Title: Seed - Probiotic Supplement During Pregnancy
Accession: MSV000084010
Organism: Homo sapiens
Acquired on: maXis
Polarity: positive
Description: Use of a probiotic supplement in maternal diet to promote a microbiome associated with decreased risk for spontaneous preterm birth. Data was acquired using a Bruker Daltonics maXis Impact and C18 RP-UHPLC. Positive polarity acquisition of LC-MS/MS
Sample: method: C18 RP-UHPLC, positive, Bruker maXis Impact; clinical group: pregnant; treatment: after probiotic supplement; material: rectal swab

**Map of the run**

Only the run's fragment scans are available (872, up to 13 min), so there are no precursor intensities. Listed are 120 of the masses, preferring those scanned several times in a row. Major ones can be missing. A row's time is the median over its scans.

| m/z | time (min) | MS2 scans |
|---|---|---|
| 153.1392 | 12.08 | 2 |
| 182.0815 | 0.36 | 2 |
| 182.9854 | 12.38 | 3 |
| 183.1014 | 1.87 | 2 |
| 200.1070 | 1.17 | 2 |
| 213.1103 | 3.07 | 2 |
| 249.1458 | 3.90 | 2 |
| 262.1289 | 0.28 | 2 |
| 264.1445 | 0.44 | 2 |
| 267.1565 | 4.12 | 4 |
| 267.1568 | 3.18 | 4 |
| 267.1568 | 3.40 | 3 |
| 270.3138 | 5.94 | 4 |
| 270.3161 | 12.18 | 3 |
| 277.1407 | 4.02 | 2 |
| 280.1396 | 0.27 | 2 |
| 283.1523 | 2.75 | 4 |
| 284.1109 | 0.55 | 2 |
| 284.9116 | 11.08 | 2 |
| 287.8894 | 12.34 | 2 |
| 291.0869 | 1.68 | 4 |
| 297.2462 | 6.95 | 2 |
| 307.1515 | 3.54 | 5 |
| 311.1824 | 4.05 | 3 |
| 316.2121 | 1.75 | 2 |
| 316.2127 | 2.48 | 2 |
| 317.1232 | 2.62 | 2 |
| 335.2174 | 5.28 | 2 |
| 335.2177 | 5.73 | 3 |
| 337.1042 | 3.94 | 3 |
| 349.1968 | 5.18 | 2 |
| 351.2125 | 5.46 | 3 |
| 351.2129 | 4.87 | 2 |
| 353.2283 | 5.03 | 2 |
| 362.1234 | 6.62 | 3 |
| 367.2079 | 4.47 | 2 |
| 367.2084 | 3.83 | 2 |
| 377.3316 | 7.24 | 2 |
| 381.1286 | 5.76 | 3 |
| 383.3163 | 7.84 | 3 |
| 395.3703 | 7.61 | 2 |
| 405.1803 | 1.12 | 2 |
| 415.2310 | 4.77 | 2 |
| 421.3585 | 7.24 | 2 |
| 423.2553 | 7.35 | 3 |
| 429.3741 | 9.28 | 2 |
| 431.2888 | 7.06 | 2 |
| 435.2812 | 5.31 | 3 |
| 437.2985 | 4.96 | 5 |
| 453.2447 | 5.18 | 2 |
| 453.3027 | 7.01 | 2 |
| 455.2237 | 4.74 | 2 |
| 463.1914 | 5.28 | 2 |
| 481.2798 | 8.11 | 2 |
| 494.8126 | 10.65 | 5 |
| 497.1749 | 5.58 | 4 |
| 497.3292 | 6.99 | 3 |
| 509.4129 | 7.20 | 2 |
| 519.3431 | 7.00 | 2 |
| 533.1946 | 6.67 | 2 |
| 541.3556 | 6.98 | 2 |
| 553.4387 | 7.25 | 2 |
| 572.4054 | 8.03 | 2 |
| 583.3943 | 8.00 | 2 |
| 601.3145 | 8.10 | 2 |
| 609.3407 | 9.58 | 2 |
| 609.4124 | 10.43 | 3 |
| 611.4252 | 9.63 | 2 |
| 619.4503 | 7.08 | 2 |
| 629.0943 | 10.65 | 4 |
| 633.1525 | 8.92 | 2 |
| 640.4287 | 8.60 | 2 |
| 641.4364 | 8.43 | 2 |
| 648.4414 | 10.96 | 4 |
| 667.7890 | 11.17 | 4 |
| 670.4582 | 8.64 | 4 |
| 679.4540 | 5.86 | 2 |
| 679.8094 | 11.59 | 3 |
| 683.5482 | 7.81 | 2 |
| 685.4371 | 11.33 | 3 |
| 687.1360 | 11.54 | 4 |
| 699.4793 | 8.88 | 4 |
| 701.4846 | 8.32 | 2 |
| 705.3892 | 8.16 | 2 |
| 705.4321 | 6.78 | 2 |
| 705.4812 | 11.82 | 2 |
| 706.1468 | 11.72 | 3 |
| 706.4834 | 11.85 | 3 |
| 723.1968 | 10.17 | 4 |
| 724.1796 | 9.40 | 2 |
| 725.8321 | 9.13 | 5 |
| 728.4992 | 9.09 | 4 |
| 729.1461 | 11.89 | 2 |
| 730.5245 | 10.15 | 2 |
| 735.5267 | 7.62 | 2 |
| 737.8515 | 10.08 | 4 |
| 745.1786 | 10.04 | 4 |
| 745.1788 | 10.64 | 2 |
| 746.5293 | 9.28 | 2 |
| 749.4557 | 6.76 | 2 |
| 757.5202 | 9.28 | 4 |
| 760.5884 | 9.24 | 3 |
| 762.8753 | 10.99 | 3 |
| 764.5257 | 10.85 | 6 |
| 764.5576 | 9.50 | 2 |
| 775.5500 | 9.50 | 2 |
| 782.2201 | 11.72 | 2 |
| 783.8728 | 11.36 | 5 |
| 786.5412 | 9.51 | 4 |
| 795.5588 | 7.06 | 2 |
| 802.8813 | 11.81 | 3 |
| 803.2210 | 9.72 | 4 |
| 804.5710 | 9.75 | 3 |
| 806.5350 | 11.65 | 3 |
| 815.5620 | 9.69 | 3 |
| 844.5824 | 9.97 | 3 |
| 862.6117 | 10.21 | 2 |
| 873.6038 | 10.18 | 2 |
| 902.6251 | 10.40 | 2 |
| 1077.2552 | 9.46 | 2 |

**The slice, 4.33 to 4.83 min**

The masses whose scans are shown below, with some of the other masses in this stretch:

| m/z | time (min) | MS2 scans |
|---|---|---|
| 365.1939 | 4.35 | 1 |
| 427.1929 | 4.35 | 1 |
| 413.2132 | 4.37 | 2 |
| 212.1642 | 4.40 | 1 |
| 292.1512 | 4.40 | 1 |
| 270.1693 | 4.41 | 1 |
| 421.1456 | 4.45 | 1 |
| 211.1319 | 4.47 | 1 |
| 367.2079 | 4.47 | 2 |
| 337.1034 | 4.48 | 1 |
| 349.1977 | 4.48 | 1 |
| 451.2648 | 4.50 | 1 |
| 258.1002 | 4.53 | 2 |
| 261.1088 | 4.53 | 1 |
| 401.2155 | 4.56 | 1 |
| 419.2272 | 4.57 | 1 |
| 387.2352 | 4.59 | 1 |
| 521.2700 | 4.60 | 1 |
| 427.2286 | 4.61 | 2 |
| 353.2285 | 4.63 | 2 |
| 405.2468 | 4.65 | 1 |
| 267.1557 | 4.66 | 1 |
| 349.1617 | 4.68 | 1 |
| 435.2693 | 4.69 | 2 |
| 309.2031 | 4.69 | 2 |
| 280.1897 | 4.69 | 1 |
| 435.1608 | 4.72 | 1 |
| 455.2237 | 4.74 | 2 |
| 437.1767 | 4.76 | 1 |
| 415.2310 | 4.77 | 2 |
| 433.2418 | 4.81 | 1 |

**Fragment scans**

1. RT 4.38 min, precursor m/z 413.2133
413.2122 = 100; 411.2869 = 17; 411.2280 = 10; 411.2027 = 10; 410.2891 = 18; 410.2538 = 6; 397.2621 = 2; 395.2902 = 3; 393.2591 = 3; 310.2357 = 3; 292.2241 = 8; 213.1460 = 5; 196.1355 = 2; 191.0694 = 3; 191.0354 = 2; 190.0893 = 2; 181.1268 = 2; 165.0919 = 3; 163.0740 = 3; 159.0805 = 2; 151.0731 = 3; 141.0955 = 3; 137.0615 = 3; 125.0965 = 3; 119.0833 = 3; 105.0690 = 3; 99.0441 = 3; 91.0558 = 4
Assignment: Best ion formula, uncertain: C19H34NaO8+. This ion alone may not settle the call.

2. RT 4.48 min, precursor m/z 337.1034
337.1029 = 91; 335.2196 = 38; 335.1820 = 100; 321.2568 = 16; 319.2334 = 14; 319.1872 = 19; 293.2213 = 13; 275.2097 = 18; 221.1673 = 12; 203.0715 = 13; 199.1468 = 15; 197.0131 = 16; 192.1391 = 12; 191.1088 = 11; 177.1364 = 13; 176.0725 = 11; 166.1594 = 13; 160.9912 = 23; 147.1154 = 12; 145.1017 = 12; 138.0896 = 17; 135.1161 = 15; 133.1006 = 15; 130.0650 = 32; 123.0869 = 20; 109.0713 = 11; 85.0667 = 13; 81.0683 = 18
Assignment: Best ion formula, uncertain: C18H18NaO5+. This ion alone may not settle the call.

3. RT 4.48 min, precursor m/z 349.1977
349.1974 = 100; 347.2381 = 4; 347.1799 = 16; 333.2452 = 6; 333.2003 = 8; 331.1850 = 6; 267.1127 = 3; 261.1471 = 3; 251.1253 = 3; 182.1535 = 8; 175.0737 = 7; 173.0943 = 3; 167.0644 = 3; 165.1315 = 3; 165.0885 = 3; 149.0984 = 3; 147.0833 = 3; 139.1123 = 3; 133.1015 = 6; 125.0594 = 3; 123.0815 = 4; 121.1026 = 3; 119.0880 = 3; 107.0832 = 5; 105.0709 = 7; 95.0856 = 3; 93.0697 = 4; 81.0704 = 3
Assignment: Mass differences fit H2O to 331.1850. Formula candidates: C15H29N2O7+ 0.51; C16H33N2O2S2+ 0.22. Top candidate: [M+H]+ of C15H28N2O7. If C15H29N2O7+: peaks explained: 331.1850 C15H27N2O6+, 261.1471 C11H21N2O5+, 251.1253 C9H19N2O6+, 182.1535 C11H20NO+, 175.0737 C6H11N2O4+, 173.0943 C7H13N2O3+, 165.0885 C5H13N2O4+, 139.1123 C9H15O+, 133.1015 C10H13+, 125.0594 C7H9O2+, 123.0815 C8H11O+, 121.1026 C9H13+, 107.0832 C3H11N2O2+, 105.0709 C8H9+, 95.0856 C7H11+, 93.0697 C7H9+, 81.0704 C6H9+.

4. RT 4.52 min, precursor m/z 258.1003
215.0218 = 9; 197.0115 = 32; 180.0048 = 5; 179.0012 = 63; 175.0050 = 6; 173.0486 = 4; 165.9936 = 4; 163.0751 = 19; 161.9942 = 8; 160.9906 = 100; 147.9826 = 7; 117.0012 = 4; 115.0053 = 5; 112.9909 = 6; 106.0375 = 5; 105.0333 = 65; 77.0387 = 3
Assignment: Reads as metal adduct ion. (p = 0.55)

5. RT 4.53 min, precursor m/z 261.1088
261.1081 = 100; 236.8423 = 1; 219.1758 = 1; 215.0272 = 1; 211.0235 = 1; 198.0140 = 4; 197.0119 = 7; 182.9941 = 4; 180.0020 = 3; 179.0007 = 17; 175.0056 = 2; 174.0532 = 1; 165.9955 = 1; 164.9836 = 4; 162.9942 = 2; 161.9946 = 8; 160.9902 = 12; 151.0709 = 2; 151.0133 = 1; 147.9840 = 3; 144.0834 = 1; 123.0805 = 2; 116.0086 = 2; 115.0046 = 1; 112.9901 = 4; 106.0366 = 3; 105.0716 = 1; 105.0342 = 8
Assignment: Likely calcium adduct ion: CaC10H23NO2S+. (p = 0.59)

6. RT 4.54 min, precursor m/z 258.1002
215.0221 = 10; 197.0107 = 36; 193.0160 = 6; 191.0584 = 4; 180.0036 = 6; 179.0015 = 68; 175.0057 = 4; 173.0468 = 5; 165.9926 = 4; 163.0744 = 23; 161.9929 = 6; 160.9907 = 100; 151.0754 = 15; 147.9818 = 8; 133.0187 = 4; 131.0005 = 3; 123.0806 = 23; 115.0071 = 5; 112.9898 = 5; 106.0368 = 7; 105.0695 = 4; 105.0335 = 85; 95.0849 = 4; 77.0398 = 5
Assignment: Reads as metal adduct ion. (p = 0.55)

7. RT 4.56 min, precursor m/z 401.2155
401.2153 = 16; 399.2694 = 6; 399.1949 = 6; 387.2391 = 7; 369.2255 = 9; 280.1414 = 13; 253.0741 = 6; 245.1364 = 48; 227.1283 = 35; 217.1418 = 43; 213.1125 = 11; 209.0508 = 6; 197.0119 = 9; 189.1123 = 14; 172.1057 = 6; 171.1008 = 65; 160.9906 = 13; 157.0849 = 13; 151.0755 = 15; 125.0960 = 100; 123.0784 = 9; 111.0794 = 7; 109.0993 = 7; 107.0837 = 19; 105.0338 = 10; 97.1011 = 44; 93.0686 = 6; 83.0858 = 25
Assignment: Best ion formula, uncertain: C20H33O8+. This ion alone may not settle the call. (p = 0.77).
Peaks:
- 401.2153 = C20H33O8+ precursor
- 245.1364 = C12H21O5+
- 227.1283 = C12H19O4+
- 217.1418 = C11H21O4+
- 213.1125 = C11H17O4+
- 189.1123 = C9H17O4+
- 171.1008 = C9H15O3+
- 157.0849 = C8H13O3+
- 151.0755 = C9H11O2+
- 125.0960 = C8H13O+
- 111.0794 = C7H11O+
- 105.0338 = C7H5O+
- 97.1011 = C7H13+
- 93.0686 = C7H9+
- 83.0858 = C6H11+

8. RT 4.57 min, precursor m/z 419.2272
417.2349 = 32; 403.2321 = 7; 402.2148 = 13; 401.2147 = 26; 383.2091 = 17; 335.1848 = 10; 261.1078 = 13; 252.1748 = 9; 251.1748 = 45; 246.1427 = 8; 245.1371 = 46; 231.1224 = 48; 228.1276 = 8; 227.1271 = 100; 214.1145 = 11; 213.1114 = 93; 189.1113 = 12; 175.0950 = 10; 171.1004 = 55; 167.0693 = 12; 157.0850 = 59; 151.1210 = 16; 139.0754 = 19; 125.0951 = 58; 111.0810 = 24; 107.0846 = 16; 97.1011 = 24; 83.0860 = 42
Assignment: Best ion formula, uncertain: C20H35O9+.
Peaks:
- 401.2147 = C20H33O8+
- 383.2091 = C20H31O7+
- 335.1848 = C19H27O5+
- 245.1371 = C12H21O5+
- 231.1224 = C11H19O5+
- 227.1271 = C12H19O4+
- 213.1114 = C11H17O4+
- 189.1113 = C9H17O4+
- 175.0950 = C8H15O4+
- 171.1004 = C9H15O3+
- 167.0693 = C9H11O3+
- 157.0850 = C8H13O3+
- 139.0754 = C8H11O2+
- 125.0951 = C8H13O+
- 111.0810 = C7H11O+
- 107.0846 = C8H11+
- 97.1011 = C7H13+
- 83.0860 = C6H11+

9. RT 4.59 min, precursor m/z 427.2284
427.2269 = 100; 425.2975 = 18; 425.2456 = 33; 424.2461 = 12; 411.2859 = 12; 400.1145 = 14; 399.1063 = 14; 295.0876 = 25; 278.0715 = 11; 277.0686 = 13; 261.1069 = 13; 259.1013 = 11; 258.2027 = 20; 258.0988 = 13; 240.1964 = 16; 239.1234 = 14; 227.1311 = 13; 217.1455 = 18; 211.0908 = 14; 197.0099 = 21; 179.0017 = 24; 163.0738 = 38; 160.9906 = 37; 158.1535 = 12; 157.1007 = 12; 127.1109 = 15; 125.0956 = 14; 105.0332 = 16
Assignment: Best ion formula, uncertain: C20H36NaO8+. This scan alone may not settle the call.

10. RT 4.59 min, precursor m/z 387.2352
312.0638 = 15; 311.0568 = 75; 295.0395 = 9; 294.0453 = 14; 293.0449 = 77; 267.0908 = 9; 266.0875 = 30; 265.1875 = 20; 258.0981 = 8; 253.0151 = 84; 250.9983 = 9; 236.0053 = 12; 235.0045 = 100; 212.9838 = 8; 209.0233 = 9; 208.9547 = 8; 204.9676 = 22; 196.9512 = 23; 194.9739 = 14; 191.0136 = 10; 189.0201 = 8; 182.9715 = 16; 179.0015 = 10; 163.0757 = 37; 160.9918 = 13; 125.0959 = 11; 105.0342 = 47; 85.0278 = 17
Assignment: Likely calcium adduct ion: CaC18H39N2O2S+. (p = 0.51)

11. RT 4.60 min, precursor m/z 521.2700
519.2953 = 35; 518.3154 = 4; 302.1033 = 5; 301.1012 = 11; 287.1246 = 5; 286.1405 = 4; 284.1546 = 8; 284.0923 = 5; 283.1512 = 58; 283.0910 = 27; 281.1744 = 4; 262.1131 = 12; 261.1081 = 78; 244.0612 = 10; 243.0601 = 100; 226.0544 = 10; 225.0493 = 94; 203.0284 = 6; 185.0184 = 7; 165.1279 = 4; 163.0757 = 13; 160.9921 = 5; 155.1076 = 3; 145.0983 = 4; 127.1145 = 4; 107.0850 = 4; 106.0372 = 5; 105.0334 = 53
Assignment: Best ion formula, uncertain: C26H42NaO9+. This scan alone may not settle the call. Much of the strong signal is not assigned to this ion.

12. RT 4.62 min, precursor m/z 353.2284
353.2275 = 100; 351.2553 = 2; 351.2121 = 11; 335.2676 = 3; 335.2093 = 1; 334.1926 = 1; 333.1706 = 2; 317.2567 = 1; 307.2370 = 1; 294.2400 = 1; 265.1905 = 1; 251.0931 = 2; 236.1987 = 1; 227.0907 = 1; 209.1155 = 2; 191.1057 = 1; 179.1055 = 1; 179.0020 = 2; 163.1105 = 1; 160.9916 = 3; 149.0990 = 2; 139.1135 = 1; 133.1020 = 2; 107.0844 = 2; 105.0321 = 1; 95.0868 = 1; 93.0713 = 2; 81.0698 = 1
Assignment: Best ion formula, uncertain: C18H34NaO5+. This scan alone may not settle the call.

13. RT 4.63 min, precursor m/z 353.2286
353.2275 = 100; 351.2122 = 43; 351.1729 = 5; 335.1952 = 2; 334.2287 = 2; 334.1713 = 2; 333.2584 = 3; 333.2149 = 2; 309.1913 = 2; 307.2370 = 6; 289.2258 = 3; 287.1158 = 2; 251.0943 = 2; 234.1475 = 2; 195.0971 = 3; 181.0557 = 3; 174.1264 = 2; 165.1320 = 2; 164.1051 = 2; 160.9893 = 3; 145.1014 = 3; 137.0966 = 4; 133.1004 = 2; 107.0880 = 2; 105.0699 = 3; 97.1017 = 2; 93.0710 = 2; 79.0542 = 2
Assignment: Best ion formula, uncertain: C18H34NaO5+. This scan alone may not settle the call.

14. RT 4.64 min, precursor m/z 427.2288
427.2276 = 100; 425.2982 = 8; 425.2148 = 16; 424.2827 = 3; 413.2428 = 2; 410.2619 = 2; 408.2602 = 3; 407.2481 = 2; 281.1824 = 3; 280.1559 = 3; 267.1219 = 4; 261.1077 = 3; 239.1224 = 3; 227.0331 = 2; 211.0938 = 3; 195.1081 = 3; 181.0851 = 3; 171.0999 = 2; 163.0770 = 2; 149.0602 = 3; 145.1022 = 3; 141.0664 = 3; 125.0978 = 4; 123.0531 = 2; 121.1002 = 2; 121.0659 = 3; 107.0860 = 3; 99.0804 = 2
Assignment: Composition C20H36NaO8+; not identified further. This scan alone may not settle the call.

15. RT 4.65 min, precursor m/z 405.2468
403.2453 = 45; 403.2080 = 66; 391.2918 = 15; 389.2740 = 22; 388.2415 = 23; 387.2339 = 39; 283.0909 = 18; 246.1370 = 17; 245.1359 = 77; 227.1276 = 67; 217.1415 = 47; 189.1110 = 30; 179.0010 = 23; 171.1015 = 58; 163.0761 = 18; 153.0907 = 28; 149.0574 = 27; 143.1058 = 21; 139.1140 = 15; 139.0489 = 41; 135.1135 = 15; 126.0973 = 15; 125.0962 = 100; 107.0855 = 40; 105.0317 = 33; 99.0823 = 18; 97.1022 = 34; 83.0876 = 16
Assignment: Best ion formula, uncertain: C20H37O8+.
Peaks:
- 227.1276 = C12H19O4+
- 217.1415 = C11H21O4+
- 189.1110 = C9H17O4+
- 171.1015 = C9H15O3+
- 163.0761 = C10H11O2+
- 153.0907 = C9H13O2+
- 143.1058 = C8H15O2+
- 139.1140 = C9H15O+
- 125.0962 = C8H13O+
- 107.0855 = C8H11+
- 99.0823 = C6H11O+
- 97.1022 = C7H13+
- 83.0876 = C6H11+

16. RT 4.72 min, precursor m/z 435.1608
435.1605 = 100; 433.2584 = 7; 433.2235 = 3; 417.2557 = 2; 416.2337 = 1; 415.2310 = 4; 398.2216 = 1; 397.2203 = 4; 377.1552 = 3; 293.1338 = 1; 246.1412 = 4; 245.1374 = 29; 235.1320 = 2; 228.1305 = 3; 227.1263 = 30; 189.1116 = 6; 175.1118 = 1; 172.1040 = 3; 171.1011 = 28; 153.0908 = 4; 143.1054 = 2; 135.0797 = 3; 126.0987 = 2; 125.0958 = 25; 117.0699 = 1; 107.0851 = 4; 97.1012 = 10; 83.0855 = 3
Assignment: Best ion formula, uncertain: C20H28NaO9+. This scan alone may not settle the call. (p = 0.63).
Peaks:
- 435.1605 = C20H28NaO9+ precursor
- 377.1552 = C18H26NaO7+
- 293.1338 = C14H22NaO5+
- 189.1116 = C9H17O4+
- 143.1054 = C8H15O2+
- 117.0699 = C9H9+
- 97.1012 = C7H13+
- 83.0855 = C6H11+

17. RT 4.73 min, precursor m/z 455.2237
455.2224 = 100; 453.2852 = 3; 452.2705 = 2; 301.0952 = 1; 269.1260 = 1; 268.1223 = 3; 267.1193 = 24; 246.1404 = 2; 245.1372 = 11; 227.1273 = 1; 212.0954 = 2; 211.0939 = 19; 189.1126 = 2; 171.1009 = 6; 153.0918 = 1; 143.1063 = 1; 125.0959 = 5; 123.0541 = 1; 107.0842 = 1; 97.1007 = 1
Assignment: Best ion formula, uncertain: C21H36NaO9+.
Peaks:
- 455.2224 = C21H36NaO9+ precursor
- 267.1193 = C12H20NaO5+
- 211.0939 = C9H16NaO4+
- 189.1126 = C9H17O4+
- 97.1007 = C7H13+

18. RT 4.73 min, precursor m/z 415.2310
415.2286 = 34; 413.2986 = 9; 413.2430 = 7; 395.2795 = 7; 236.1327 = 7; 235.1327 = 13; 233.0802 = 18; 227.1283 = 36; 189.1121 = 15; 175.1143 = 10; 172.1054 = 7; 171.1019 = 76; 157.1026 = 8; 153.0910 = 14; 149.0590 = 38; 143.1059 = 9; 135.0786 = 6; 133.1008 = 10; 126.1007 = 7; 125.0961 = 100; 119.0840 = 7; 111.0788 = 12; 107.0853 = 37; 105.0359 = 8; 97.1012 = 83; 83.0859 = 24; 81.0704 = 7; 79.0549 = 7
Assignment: Best ion formula, uncertain: C21H35O8+. This scan alone may not settle the call. (p = 0.76).
Peaks:
- 235.1327 = C14H19O3+
- 227.1283 = C12H19O4+
- 189.1121 = C9H17O4+
- 175.1143 = C12H15O+
- 171.1019 = C9H15O3+
- 157.1026 = C12H13+
- 153.0910 = C9H13O2+
- 149.0590 = C9H9O2+
- 143.1059 = C8H15O2+
- 133.1008 = C10H13+
- 125.0961 = C8H13O+
- 119.0840 = C9H11+
- 111.0788 = C7H11O+
- 107.0853 = C8H11+
- 97.1012 = C7H13+
- 83.0859 = C6H11+
- 81.0704 = C6H9+
- 79.0549 = C6H7+

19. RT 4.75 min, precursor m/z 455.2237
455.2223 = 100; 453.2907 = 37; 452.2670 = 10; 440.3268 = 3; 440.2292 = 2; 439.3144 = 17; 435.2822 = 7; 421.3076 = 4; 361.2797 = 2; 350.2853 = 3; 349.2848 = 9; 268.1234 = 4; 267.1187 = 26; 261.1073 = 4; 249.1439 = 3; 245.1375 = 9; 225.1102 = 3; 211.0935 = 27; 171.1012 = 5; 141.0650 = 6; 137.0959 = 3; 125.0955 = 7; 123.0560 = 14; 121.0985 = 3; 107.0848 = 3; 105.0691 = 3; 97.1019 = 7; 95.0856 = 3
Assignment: Composition C21H36NaO9+; not identified further. This scan alone may not settle the call.

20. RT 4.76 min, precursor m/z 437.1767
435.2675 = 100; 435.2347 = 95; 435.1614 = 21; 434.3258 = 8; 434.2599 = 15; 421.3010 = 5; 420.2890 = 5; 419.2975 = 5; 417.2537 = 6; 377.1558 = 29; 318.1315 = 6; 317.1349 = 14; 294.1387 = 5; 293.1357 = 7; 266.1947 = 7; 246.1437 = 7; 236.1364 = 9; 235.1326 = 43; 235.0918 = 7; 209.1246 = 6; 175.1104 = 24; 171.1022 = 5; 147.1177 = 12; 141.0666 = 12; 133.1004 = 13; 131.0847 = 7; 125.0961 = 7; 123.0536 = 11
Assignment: Best ion formula, uncertain: C20H30NaO9+. This scan alone may not settle the call.

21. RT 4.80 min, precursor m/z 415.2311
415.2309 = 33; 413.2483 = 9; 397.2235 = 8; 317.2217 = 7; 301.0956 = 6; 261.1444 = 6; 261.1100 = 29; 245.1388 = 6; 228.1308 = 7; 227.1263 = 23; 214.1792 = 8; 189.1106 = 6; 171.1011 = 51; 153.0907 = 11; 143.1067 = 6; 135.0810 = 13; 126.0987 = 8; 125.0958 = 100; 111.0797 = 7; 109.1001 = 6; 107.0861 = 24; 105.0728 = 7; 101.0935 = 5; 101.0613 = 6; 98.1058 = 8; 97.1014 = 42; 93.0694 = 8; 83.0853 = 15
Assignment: Best ion formula, uncertain: C21H35O8+. (p = 0.78).
Peaks:
- 415.2309 = C21H35O8+ precursor
- 397.2235 = C21H33O7+
- 301.0956 = C13H17O8+
- 245.1388 = C12H21O5+
- 227.1263 = C12H19O4+
- 189.1106 = C9H17O4+
- 171.1011 = C9H15O3+
- 153.0907 = C9H13O2+
- 143.1067 = C8H15O2+
- 135.0810 = C9H11O+
- 125.0958 = C8H13O+
- 111.0797 = C7H11O+
- 109.1001 = C8H13+
- 107.0861 = C8H11+
- 101.0613 = C5H9O2+
- 97.1014 = C7H13+
- 93.0694 = C7H9+
- 83.0853 = C6H11+

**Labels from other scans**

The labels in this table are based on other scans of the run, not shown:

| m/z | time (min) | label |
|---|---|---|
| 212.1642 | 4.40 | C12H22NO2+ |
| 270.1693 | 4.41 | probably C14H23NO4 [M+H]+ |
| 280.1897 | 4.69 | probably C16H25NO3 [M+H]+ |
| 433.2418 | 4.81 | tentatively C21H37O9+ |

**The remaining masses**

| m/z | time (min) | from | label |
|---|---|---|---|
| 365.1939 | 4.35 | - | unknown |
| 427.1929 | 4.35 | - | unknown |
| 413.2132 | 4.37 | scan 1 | tentatively C19H34NaO8+ |
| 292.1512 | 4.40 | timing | probably [M+Na]+ of the molecule that gives 270.1693 (C14H23NO4) |
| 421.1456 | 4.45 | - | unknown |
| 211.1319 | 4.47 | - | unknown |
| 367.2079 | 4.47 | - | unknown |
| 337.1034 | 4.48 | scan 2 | tentatively C18H18NaO5+ |
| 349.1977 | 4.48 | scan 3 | unknown |
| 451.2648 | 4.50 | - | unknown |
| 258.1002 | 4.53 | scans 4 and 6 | probably a metal adduct ion |
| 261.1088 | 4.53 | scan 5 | probably a calcium adduct ion |
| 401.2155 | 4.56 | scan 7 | tentatively C20H33O8+ |
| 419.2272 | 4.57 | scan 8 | tentatively C20H35O9+ |
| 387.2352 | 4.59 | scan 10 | probably a calcium adduct ion |
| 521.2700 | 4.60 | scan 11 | tentatively C26H42NaO9+ (the spectrum may be mixed) |
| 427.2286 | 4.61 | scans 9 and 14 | tentatively C20H36NaO8+ |
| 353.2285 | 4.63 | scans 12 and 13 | tentatively C18H34NaO5+ |
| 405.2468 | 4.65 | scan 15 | tentatively C20H37O8+ |
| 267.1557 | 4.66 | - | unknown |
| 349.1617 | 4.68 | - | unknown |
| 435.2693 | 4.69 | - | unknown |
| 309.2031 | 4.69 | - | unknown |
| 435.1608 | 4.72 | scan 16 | tentatively C20H28NaO9+ |
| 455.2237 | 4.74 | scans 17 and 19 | tentatively C21H36NaO9+ |
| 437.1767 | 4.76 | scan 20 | tentatively C20H30NaO9+ |
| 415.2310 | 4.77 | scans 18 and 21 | tentatively C21H35O8+ |

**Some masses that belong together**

- At 4.41 min, 2 masses probably come from one molecule, C14H23NO4: 270.1693 [M+H]+ and 292.1512 [M+Na]+.